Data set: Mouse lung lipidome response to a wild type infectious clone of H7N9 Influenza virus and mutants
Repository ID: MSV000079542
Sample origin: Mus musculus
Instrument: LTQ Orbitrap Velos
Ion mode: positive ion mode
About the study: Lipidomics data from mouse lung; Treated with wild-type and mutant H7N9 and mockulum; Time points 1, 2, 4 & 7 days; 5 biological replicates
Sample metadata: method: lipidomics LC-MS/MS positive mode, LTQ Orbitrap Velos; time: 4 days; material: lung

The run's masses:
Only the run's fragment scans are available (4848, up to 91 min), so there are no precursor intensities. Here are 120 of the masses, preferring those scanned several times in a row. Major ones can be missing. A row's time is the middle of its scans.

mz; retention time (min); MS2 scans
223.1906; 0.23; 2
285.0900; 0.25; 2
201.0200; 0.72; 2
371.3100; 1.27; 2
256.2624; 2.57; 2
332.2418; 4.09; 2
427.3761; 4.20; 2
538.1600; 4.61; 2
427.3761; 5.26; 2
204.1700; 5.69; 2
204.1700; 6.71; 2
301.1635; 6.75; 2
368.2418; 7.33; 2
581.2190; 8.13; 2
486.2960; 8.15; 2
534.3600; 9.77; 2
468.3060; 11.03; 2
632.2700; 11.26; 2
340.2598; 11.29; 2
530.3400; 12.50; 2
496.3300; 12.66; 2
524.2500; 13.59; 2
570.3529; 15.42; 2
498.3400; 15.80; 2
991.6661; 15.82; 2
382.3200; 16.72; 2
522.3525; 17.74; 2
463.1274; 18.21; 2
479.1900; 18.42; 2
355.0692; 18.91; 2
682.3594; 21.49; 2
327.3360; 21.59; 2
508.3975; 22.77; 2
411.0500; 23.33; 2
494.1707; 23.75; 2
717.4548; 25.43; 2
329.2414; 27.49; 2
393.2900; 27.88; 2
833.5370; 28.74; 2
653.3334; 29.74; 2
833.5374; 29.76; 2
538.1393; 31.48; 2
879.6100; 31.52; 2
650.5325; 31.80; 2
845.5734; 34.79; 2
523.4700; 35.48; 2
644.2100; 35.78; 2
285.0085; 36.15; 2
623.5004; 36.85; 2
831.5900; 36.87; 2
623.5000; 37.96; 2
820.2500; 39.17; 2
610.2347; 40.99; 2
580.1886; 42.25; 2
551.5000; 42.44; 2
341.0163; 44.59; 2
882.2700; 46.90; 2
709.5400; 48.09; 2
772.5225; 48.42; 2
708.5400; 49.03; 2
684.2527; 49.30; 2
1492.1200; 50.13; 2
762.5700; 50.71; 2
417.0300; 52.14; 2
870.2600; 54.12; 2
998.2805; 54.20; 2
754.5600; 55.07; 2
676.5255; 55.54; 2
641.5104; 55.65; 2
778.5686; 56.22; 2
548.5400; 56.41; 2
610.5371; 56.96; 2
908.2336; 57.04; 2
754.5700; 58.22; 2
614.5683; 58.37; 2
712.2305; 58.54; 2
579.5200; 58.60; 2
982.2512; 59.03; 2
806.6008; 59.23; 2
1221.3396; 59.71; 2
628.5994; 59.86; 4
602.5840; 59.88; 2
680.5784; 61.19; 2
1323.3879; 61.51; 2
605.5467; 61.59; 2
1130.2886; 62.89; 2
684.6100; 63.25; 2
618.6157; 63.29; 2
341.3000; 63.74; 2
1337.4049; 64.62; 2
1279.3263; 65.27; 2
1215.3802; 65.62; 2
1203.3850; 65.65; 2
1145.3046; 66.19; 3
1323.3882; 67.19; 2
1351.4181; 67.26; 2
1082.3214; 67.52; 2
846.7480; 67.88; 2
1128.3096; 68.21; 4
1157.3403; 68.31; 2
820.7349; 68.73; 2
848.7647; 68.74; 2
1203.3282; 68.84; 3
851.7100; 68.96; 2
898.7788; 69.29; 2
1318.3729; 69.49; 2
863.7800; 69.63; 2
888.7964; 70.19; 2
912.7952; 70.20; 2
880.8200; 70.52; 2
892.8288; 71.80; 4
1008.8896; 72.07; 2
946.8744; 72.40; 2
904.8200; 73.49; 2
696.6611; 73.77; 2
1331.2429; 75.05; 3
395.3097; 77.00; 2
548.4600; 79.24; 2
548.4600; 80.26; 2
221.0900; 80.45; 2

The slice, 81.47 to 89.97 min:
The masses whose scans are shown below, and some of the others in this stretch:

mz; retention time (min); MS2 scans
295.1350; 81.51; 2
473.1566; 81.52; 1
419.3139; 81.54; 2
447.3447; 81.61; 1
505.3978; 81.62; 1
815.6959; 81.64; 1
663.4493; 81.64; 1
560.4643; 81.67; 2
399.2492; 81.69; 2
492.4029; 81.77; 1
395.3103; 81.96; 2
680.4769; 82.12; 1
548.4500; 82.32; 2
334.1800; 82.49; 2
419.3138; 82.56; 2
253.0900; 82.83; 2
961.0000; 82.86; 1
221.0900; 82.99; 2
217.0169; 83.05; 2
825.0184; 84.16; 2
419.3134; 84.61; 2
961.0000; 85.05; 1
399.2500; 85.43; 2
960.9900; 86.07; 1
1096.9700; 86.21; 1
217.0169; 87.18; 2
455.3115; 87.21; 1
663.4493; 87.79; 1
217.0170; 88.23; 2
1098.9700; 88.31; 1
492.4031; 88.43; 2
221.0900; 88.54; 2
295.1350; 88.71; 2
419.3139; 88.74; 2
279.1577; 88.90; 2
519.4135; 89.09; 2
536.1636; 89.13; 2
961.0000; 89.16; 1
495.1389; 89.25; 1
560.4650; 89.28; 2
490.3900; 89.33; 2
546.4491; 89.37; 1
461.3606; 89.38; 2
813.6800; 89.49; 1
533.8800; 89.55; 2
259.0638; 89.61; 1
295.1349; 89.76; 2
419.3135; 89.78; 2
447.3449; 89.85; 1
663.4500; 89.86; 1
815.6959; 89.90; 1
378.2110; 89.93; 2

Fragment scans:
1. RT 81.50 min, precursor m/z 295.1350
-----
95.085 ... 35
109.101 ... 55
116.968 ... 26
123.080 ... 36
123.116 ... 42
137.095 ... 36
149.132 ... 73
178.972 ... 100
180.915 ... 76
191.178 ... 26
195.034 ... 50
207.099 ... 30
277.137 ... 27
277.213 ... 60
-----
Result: Low-mass fragments fit 149.132 C11H17+, 123.116 C9H15+, 123.080 C8H11O+, 109.101 C8H13+, 95.085 C7H11+.

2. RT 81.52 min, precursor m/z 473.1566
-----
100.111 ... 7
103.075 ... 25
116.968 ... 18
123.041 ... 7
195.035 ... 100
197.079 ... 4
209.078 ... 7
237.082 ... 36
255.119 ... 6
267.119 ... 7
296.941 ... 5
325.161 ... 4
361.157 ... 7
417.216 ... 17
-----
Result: Low-mass fragments fit 103.075 C5H11O2+, 100.111 C6H14N+.

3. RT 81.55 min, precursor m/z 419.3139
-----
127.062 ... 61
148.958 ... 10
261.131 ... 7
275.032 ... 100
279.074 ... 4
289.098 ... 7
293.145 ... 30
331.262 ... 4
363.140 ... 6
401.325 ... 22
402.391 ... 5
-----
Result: Tentative composition C26H43O4+. A better scan would help confirm this. Some main peaks are unassigned, so the spectrum may be mixed.

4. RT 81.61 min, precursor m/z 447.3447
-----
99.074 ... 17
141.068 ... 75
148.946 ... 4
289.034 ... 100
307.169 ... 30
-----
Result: Tentative composition C28H47O4+. A better scan would help confirm this. Some main peaks are unassigned, so the spectrum may be mixed.

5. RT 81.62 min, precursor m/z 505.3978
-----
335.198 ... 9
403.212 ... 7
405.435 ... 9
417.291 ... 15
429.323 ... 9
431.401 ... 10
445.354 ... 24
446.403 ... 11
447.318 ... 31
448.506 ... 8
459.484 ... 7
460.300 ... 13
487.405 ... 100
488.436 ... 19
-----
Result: Tentative composition C30H53N2O4+. A better scan would help confirm this.

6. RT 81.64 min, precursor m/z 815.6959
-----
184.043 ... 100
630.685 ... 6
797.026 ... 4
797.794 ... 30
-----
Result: Likely the lipid SM 42:1;O2 (C47H95N2O6P, [M+H]+). Estimated probability 0.81.

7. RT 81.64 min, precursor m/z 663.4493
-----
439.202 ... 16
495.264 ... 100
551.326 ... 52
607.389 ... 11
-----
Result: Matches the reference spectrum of Tris(2,4-di-tert-butylphenyl)phosphate. Formula C42H63O4P, ion [M+H]+, structure CC(C)(C)c1ccc(OP(=O)(Oc2ccc(C(C)(C)C)cc2C(C)(C)C)Oc2ccc(C(C)(C)C)cc2C(C)(C)C)c(C(C)(C)C)c1. Stereochemistry is not determined. Compound class: Organic acids and derivatives > Organic phosphoric acids and derivatives.
Peak formulas, by exact mass: 607.389 = C38H56O4P+ loss of C4H8 | 551.326 = C34H48O4P+ | 495.264 = C30H40O4P+ | 439.202 = C26H32O4P+

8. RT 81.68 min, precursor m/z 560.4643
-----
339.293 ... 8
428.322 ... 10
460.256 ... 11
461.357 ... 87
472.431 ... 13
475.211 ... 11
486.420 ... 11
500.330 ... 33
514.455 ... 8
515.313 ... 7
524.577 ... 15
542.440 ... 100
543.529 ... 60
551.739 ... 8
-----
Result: Tentative composition C35H62NO4+. A better scan would help confirm this. Some main peaks are unassigned, so the spectrum may be mixed.

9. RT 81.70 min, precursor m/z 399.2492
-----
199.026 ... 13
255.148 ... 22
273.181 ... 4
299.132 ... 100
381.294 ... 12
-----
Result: Ion formula C18H40O7P+; adduct and structure open. A better scan would help confirm this. Some main peaks are unassigned, so the spectrum may be mixed.

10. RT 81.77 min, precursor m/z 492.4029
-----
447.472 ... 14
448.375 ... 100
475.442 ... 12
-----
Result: Tentative formulas, best first: C30H54NO4+, score 0.26.

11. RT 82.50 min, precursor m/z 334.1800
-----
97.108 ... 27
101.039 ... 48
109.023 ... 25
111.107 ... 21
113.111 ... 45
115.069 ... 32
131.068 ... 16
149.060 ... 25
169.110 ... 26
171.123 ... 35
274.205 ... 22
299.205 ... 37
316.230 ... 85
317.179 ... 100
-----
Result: Low-mass fragments fit 101.039 C8H5+.

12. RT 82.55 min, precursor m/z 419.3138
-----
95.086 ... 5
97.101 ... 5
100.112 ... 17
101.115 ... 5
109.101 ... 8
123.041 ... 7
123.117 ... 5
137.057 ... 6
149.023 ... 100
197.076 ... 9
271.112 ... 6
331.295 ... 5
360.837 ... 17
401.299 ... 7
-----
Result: Ion formula C26H43O4+; adduct and structure open. Estimated probability 0.92. Class: Benzene and substituted derivatives.
Peak formulas, by exact mass: 149.023 = C8H5O3+ | 123.117 = C9H15+ | 109.101 = C8H13+ | 97.101 = C7H13+ | 95.086 = C7H11+

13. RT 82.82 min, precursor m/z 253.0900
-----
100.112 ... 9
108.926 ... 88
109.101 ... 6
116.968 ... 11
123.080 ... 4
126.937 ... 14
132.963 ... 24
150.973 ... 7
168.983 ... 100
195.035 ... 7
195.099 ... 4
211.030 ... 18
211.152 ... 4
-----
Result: Low-mass fragments fit 109.101 C8H13+.

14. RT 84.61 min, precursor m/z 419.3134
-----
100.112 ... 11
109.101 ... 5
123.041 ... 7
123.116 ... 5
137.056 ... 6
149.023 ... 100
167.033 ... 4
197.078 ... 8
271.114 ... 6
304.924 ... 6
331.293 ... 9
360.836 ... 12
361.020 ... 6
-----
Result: Ion formula C26H43O4+; adduct and structure open. Estimated probability 0.97. Class: Benzene and substituted derivatives.
Chance of each structure for C26H42O4 [M+H]+: Diisononyl phthalate, CC(C)CCCCCCOC(=O)c1ccccc1C(=O)OCCCCCCC(C)C: 7% | Octyl decyl phthalate, CCCCCCCCCCOC(=O)c1ccccc1C(=O)OCCCCCCCC: 6% | Dinonyl phthalate, CCCCCCCCCOC(=O)c1ccccc1C(=O)OCCCCCCCCC: 5% | 1-O-heptyl 2-O-(9-methyldecyl) benzene-1,2-dicarboxylate, CCCCCCCOC(=O)c1ccccc1C(=O)OCCCCCCCCC(C)C: 4% | 2-O-dodecyl 1-O-hexyl benzene-1,2-dicarboxylate, CCCCCCCCCCCCOC(=O)c1ccccc1C(=O)OCCCCCC: 3% | not listed: 75%
Peak formulas, by exact mass: 167.033 = C8H7O4+ | 149.023 = C8H5O3+ | 123.116 = C9H15+ | 109.101 = C8H13+

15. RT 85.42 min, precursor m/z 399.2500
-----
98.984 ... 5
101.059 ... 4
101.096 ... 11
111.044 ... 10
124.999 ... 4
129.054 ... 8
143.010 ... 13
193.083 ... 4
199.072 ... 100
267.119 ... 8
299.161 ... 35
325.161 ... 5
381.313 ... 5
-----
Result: [M+H]+ of C18H39O7P. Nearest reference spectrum Tri(butoxyethyl)phosphate, CCCCOCCOP(=O)(OCCOCCCC)OCCOCCCC; the fit is partial, so an isomer is as likely. Belongs to Organic acids and derivatives / Organic phosphoric acids and derivatives.
Peak formulas, by exact mass: 299.161 = C12H28O6P+ | 199.072 = C6H16O5P+ | 143.010 = C2H8O5P+ | 124.999 = C2H6O4P+ | 101.096 = C6H13O+ | 98.984 = H4O4P+

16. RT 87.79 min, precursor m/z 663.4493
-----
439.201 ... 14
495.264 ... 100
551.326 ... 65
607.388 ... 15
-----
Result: Level 2: Tris(2,4-di-tert-butylphenyl)phosphate | C42H63O4P | [M+H]+ | CC(C)(C)c1ccc(OP(=O)(Oc2ccc(C(C)(C)C)cc2C(C)(C)C)Oc2ccc(C(C)(C)C)cc2C(C)(C)C)c(C(C)(C)C)c1. Belongs to Organic acids and derivatives / Organic phosphoric acids and derivatives.
Peak formulas, by exact mass: 607.388 = C38H56O4P+ loss of C4H8 | 551.326 = C34H48O4P+ | 495.264 = C30H40O4P+ | 439.201 = C26H32O4P+

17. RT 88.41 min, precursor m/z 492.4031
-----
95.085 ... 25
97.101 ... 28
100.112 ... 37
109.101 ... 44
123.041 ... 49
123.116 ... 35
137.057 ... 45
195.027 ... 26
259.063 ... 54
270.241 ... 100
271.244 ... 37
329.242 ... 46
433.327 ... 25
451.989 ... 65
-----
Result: Tentative composition C30H54NO4+.

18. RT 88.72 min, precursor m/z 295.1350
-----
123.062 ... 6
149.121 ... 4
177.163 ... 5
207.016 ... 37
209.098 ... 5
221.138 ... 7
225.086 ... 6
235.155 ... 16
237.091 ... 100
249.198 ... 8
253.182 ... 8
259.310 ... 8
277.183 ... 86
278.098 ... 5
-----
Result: Reads as siloxane background ion. A better scan would help confirm this. Estimated probability 0.93.

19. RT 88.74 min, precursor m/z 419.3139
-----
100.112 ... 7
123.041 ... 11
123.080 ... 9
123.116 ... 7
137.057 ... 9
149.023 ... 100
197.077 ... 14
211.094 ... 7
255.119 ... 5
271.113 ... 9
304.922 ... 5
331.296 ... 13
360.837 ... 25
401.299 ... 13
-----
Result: Tentative composition C26H43O4+. Estimated probability 0.75. Class: Benzene and substituted derivatives. A better scan would help confirm this.
Peak formulas, by exact mass: 149.023 = C8H5O3+ | 123.116 = C9H15+ | 123.080 = C8H11O+

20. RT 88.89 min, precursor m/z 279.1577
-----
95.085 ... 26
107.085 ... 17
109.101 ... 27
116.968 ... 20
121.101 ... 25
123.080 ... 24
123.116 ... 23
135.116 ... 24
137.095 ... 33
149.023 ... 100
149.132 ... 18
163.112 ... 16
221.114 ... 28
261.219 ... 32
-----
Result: Ion C16H23O4+, likely [M+H]+ of C16H22O4; structure open. Estimated probability 0.81. Class: Benzene and substituted derivatives.
Chance of each structure for C16H22O4 [M+H]+: Dibutyl phthalate, CCCCOC(=O)c1ccccc1C(=O)OCCCC: 7% | Octyl hydrogen phthalate, CCCCCCCCOC(=O)c1ccccc1C(=O)O: 4% | not listed: 89%
Peak formulas, by exact mass: 163.112 = C11H15O+ | 149.132 = C11H17+ | 149.023 = C8H5O3+ | 137.095 = C9H13O+ | 135.116 = C10H15+ | 123.116 = C9H15+ | 123.080 = C8H11O+ | 121.101 = C9H13+ | 109.101 = C8H13+ | 107.085 = C8H11+ | 95.085 = C7H11+

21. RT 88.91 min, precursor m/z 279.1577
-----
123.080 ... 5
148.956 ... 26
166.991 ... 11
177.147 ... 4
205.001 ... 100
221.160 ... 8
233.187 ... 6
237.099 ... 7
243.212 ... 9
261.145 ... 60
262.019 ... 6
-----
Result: Tentative composition C16H23O4+. Some main peaks are unassigned, so the spectrum may be mixed.

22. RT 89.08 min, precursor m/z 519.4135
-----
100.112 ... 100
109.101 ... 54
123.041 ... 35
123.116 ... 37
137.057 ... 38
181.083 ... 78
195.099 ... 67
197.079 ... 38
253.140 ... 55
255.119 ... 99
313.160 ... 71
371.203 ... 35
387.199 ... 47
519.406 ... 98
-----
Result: Tentative composition C31H55N2O4+. A better scan would help confirm this.

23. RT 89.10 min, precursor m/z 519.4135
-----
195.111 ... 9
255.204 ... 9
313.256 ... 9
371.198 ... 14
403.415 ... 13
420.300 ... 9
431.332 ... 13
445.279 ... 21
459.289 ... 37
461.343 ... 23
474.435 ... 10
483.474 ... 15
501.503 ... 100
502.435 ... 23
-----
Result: Tentative composition C31H55N2O4+. A better scan would help confirm this. Some main peaks are unassigned, so the spectrum may be mixed.

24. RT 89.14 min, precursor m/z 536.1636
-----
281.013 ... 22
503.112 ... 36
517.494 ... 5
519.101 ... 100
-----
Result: Reads as siloxane background ion. A better scan would help confirm this. Estimated probability 0.93.

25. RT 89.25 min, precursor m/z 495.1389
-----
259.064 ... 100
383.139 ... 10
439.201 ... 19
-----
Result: Tentative formulas, best first: C23H28O10P+, score 0.13.

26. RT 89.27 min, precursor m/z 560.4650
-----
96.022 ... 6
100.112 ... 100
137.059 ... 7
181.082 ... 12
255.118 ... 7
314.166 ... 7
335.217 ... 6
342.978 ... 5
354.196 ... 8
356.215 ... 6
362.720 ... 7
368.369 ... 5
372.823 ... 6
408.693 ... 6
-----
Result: Tentative composition C35H62NO4+. Estimated probability 0.68.
Peak formulas, by exact mass: 137.059 = C8H9O2+ | 100.112 = C6H14N+

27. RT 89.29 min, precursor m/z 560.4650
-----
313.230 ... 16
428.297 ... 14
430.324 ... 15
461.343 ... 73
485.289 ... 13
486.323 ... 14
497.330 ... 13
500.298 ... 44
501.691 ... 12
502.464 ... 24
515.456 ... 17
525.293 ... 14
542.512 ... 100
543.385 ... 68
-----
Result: Tentative composition C35H62NO4+. A better scan would help confirm this. Some main peaks are unassigned, so the spectrum may be mixed.

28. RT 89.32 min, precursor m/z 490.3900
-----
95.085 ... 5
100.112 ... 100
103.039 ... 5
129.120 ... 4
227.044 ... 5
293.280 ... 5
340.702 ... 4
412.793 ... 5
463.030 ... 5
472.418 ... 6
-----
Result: Low-mass fragments fit 100.112 C6H14N+, 95.085 C7H11+. Tentative formulas, best first: C27H56NO4S+, score 0.33.

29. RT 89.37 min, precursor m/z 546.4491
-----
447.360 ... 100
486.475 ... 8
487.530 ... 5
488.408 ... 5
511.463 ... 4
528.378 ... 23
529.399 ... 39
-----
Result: Tentative composition C34H60NO4+. Estimated probability 0.80.
Peak formulas, by exact mass: 488.408 = C31H54NO3+ loss of C3H6O | 447.360 = C32H47O+

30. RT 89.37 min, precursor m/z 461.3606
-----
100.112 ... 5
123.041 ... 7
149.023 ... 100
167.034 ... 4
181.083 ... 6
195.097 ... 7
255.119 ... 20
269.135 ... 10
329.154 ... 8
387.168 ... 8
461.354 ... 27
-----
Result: Ion C29H49O4+, likely [M+H]+ of C29H48O4; structure open. Estimated probability 0.86. Class: Benzene and substituted derivatives. A better scan would help confirm this.
Chance of each structure for C29H48O4 [M+H]+: 1-O-decyl 2-O-undecyl benzene-1,2-dicarboxylate, CCCCCCCCCCCOC(=O)c1ccccc1C(=O)OCCCCCCCCCC: 13% | 2-henicosoxycarbonylbenzoic acid, CCCCCCCCCCCCCCCCCCCCCOC(=O)c1ccccc1C(=O)O: 8% | not listed: 79%
Peak formulas, by exact mass: 167.034 = C8H7O4+ | 149.023 = C8H5O3+

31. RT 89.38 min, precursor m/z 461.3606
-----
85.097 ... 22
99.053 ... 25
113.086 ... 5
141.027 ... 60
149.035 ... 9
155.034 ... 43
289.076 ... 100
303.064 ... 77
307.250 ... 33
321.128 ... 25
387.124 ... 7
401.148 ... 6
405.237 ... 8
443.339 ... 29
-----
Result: Tentative composition C29H49O4+. A better scan would help confirm this. Some main peaks are unassigned, so the spectrum may be mixed.

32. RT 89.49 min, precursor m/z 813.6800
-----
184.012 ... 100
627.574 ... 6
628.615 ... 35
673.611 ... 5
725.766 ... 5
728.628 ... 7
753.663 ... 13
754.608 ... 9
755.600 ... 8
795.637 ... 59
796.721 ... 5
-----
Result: Tentative composition C47H94N2O6P+. Estimated probability 0.52.
Peak formulas, by exact mass: 755.600 = C43H84N2O6P+ loss of C4H10 | 754.608 = C44H85NO6P+ loss of C3H9N | 753.663 = C45H90N2O4P+ loss of C2H4O2 | 728.628 = C43H87NO5P+ loss of C4H7NO

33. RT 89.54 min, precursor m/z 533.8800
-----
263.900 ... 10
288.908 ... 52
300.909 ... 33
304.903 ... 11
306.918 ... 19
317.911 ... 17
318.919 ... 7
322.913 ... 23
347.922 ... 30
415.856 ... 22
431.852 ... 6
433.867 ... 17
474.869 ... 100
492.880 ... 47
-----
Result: Reads as inorganic or metal-containing ion. Estimated probability 0.80.

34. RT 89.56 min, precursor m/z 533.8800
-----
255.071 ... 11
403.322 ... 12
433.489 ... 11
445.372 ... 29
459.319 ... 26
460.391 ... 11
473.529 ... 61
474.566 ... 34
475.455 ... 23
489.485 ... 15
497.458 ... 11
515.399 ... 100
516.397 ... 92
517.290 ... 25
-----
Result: Reads as inorganic or metal-containing ion. A better scan would help confirm this. Estimated probability 0.77.

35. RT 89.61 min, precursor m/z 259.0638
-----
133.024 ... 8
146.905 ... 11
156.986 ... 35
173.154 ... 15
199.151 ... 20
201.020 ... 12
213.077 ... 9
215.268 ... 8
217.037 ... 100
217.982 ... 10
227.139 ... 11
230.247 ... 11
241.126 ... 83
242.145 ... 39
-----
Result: Unassigned.

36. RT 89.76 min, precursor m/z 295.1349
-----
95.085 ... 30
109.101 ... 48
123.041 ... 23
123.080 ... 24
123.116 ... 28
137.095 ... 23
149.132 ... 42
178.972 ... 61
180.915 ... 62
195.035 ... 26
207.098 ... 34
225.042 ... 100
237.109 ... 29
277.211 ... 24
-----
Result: Reads as siloxane background ion. A better scan would help confirm this. Estimated probability 0.93.

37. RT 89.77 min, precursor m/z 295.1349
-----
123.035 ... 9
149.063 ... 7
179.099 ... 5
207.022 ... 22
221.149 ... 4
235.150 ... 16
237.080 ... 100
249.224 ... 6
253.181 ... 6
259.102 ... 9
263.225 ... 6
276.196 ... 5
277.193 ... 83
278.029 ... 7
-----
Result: Reads as siloxane background ion. A better scan would help confirm this. Estimated probability 0.93.

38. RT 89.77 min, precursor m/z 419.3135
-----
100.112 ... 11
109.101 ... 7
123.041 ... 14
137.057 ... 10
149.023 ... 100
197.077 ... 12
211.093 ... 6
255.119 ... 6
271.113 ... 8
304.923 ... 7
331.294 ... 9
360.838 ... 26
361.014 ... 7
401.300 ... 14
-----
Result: [M+H]+ of C26H42O4; a weak lead is Diisononyl phthalate, CC(C)CCCCCCOC(=O)c1ccccc1C(=O)OCCCCCCC(C)C or something close to it. Estimated probability 0.55.
Chance of each structure for C26H42O4 [M+H]+: Diisononyl phthalate, CC(C)CCCCCCOC(=O)c1ccccc1C(=O)OCCCCCCC(C)C: 50% | not listed: 50%
Peak formulas, by exact mass: 149.023 = C8H5O3+ | 109.101 = C8H13+

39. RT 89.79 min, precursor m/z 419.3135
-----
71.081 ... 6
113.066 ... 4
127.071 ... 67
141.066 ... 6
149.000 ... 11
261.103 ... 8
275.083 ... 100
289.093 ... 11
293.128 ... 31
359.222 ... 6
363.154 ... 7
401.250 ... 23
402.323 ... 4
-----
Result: Ion formula C26H43O4+; adduct and structure open. A better scan would help confirm this. Some main peaks are unassigned, so the spectrum may be mixed.

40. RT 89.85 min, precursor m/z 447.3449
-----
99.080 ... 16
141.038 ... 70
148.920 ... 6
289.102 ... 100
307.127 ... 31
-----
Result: Tentative composition C28H47O4+. Some main peaks are unassigned, so the spectrum may be mixed.

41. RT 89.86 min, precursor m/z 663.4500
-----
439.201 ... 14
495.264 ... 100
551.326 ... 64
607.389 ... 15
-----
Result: [M+H]+ of C42H63O4P, probably Tris(2,4-di-tert-butylphenyl)phosphate, CC(C)(C)c1ccc(OP(=O)(Oc2ccc(C(C)(C)C)cc2C(C)(C)C)Oc2ccc(C(C)(C)C)cc2C(C)(C)C)c(C(C)(C)C)c1. Estimated probability 0.80. Class: Organic phosphoric acids and derivatives.
Chance of each structure for C42H63O4P [M+H]+: Tris(2,4-di-tert-butylphenyl)phosphate, CC(C)(C)c1ccc(OP(=O)(Oc2ccc(C(C)(C)C)cc2C(C)(C)C)Oc2ccc(C(C)(C)C)cc2C(C)(C)C)c(C(C)(C)C)c1: 80% | tris(3,5-ditert-butylphenyl) phosphate, CC(C)(C)c1cc(OP(=O)(Oc2cc(C(C)(C)C)cc(C(C)(C)C)c2)Oc2cc(C(C)(C)C)cc(C(C)(C)C)c2)cc(C(C)(C)C)c1: 4% | not listed: 16%
Peak formulas, by exact mass: 607.389 = C38H56O4P+ loss of C4H8 | 551.326 = C34H48O4P+ | 495.264 = C30H40O4P+ | 439.201 = C26H32O4P+

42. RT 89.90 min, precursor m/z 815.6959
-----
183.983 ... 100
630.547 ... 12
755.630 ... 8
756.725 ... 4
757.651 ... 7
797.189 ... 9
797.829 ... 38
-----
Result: Tentative composition C47H96N2O6P+. A better scan would help confirm this. Some main peaks are unassigned, so the spectrum may be mixed.

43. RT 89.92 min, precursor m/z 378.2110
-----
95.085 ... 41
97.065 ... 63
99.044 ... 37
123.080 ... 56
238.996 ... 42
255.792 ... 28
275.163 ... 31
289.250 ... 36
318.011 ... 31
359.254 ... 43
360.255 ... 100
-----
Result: Tentative composition C17H32NO8+. The call may need more than this one scan.

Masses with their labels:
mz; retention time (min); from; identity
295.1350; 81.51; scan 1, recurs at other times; not assigned (perhaps background, or a peak's tail)
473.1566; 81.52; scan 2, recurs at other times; not assigned (perhaps background, or a peak's tail)
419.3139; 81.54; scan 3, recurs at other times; tentatively C26H43O4+ (the spectrum may be mixed) (perhaps background, or a peak's tail)
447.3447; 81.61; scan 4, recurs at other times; tentatively C28H47O4+ (the spectrum may be mixed) (perhaps background, or a peak's tail)
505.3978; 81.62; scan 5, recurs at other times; tentatively C30H53N2O4+ (perhaps background, or a peak's tail)
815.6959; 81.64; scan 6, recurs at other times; likely SM 42:1;O2, C47H95N2O6P [M+H]+ (perhaps background, or a peak's tail)
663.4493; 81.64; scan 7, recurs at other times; putatively Tris(2,4-di-tert-butylphenyl)phosphate, C42H63O4P [M+H]+, usually a lab contaminant (perhaps background, or a peak's tail)
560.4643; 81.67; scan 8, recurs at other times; tentatively C35H62NO4+ (the spectrum may be mixed) (perhaps background, or a peak's tail)
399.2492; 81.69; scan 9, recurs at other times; probably C18H40O7P+ (the spectrum may be mixed) (perhaps background, or a peak's tail)
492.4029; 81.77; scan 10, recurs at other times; not assigned (perhaps background, or a peak's tail)
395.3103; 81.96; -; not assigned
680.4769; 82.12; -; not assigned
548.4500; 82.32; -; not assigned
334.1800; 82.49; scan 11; not assigned
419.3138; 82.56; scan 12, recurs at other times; C26H43O4+ (perhaps background, or a peak's tail)
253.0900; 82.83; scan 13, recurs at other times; not assigned (perhaps background, or a peak's tail)
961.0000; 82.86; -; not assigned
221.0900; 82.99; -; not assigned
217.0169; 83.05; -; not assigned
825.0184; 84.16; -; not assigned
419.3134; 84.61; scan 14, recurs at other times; C26H43O4+ (perhaps background, or a peak's tail)
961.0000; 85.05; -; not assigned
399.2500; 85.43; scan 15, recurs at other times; tentatively Tri(butoxyethyl)phosphate or an isomer, C18H39O7P [M+H]+, usually a lab contaminant (perhaps background, or a peak's tail)
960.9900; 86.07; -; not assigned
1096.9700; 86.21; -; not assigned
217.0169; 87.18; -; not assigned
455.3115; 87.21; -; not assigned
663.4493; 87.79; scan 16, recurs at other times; putatively Tris(2,4-di-tert-butylphenyl)phosphate, C42H63O4P [M+H]+, usually a lab contaminant (perhaps background, or a peak's tail)
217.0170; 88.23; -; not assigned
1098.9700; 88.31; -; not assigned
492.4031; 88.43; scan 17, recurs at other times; tentatively C30H54NO4+ (perhaps background, or a peak's tail)
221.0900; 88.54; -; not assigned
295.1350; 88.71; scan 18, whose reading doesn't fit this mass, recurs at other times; not assigned (perhaps background, or a peak's tail)
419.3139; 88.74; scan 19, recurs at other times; tentatively C26H43O4+ (perhaps background, or a peak's tail)
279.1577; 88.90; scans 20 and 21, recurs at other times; probably C16H22O4 [M+H]+ (perhaps background, or a peak's tail)
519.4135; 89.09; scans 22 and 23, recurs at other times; tentatively C31H55N2O4+ (perhaps background, or a peak's tail)
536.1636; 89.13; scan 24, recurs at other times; probably a siloxane background ion (perhaps background, or a peak's tail)
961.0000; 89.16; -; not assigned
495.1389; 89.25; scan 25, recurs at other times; not assigned (perhaps background, or a peak's tail)
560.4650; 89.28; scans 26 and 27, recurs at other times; tentatively C35H62NO4+ (perhaps background, or a peak's tail)
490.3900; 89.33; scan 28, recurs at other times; not assigned (perhaps background, or a peak's tail)
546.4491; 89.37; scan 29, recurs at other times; tentatively C34H60NO4+ (perhaps background, or a peak's tail)
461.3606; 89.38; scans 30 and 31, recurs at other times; probably C29H48O4 [M+H]+ (perhaps background, or a peak's tail)
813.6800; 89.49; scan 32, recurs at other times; tentatively C47H94N2O6P+ (perhaps background, or a peak's tail)
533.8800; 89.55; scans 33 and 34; probably an inorganic or metal-containing ion
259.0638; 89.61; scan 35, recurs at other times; not assigned (perhaps background, or a peak's tail)
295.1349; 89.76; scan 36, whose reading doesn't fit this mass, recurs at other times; not assigned (perhaps background, or a peak's tail)
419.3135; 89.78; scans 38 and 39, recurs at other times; tentatively Diisononyl phthalate or an isomer, C26H42O4 [M+H]+, usually a lab contaminant (perhaps background, or a peak's tail)
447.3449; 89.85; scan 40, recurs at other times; tentatively C28H47O4+ (the spectrum may be mixed) (perhaps background, or a peak's tail)
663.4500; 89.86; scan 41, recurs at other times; likely Tris(2,4-di-tert-butylphenyl)phosphate, C42H63O4P [M+H]+, usually a lab contaminant (perhaps background, or a peak's tail)
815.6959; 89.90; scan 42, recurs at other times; tentatively C47H96N2O6P+ (the spectrum may be mixed) (perhaps background, or a peak's tail)
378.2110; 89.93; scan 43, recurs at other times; tentatively C17H32NO8+ (perhaps background, or a peak's tail)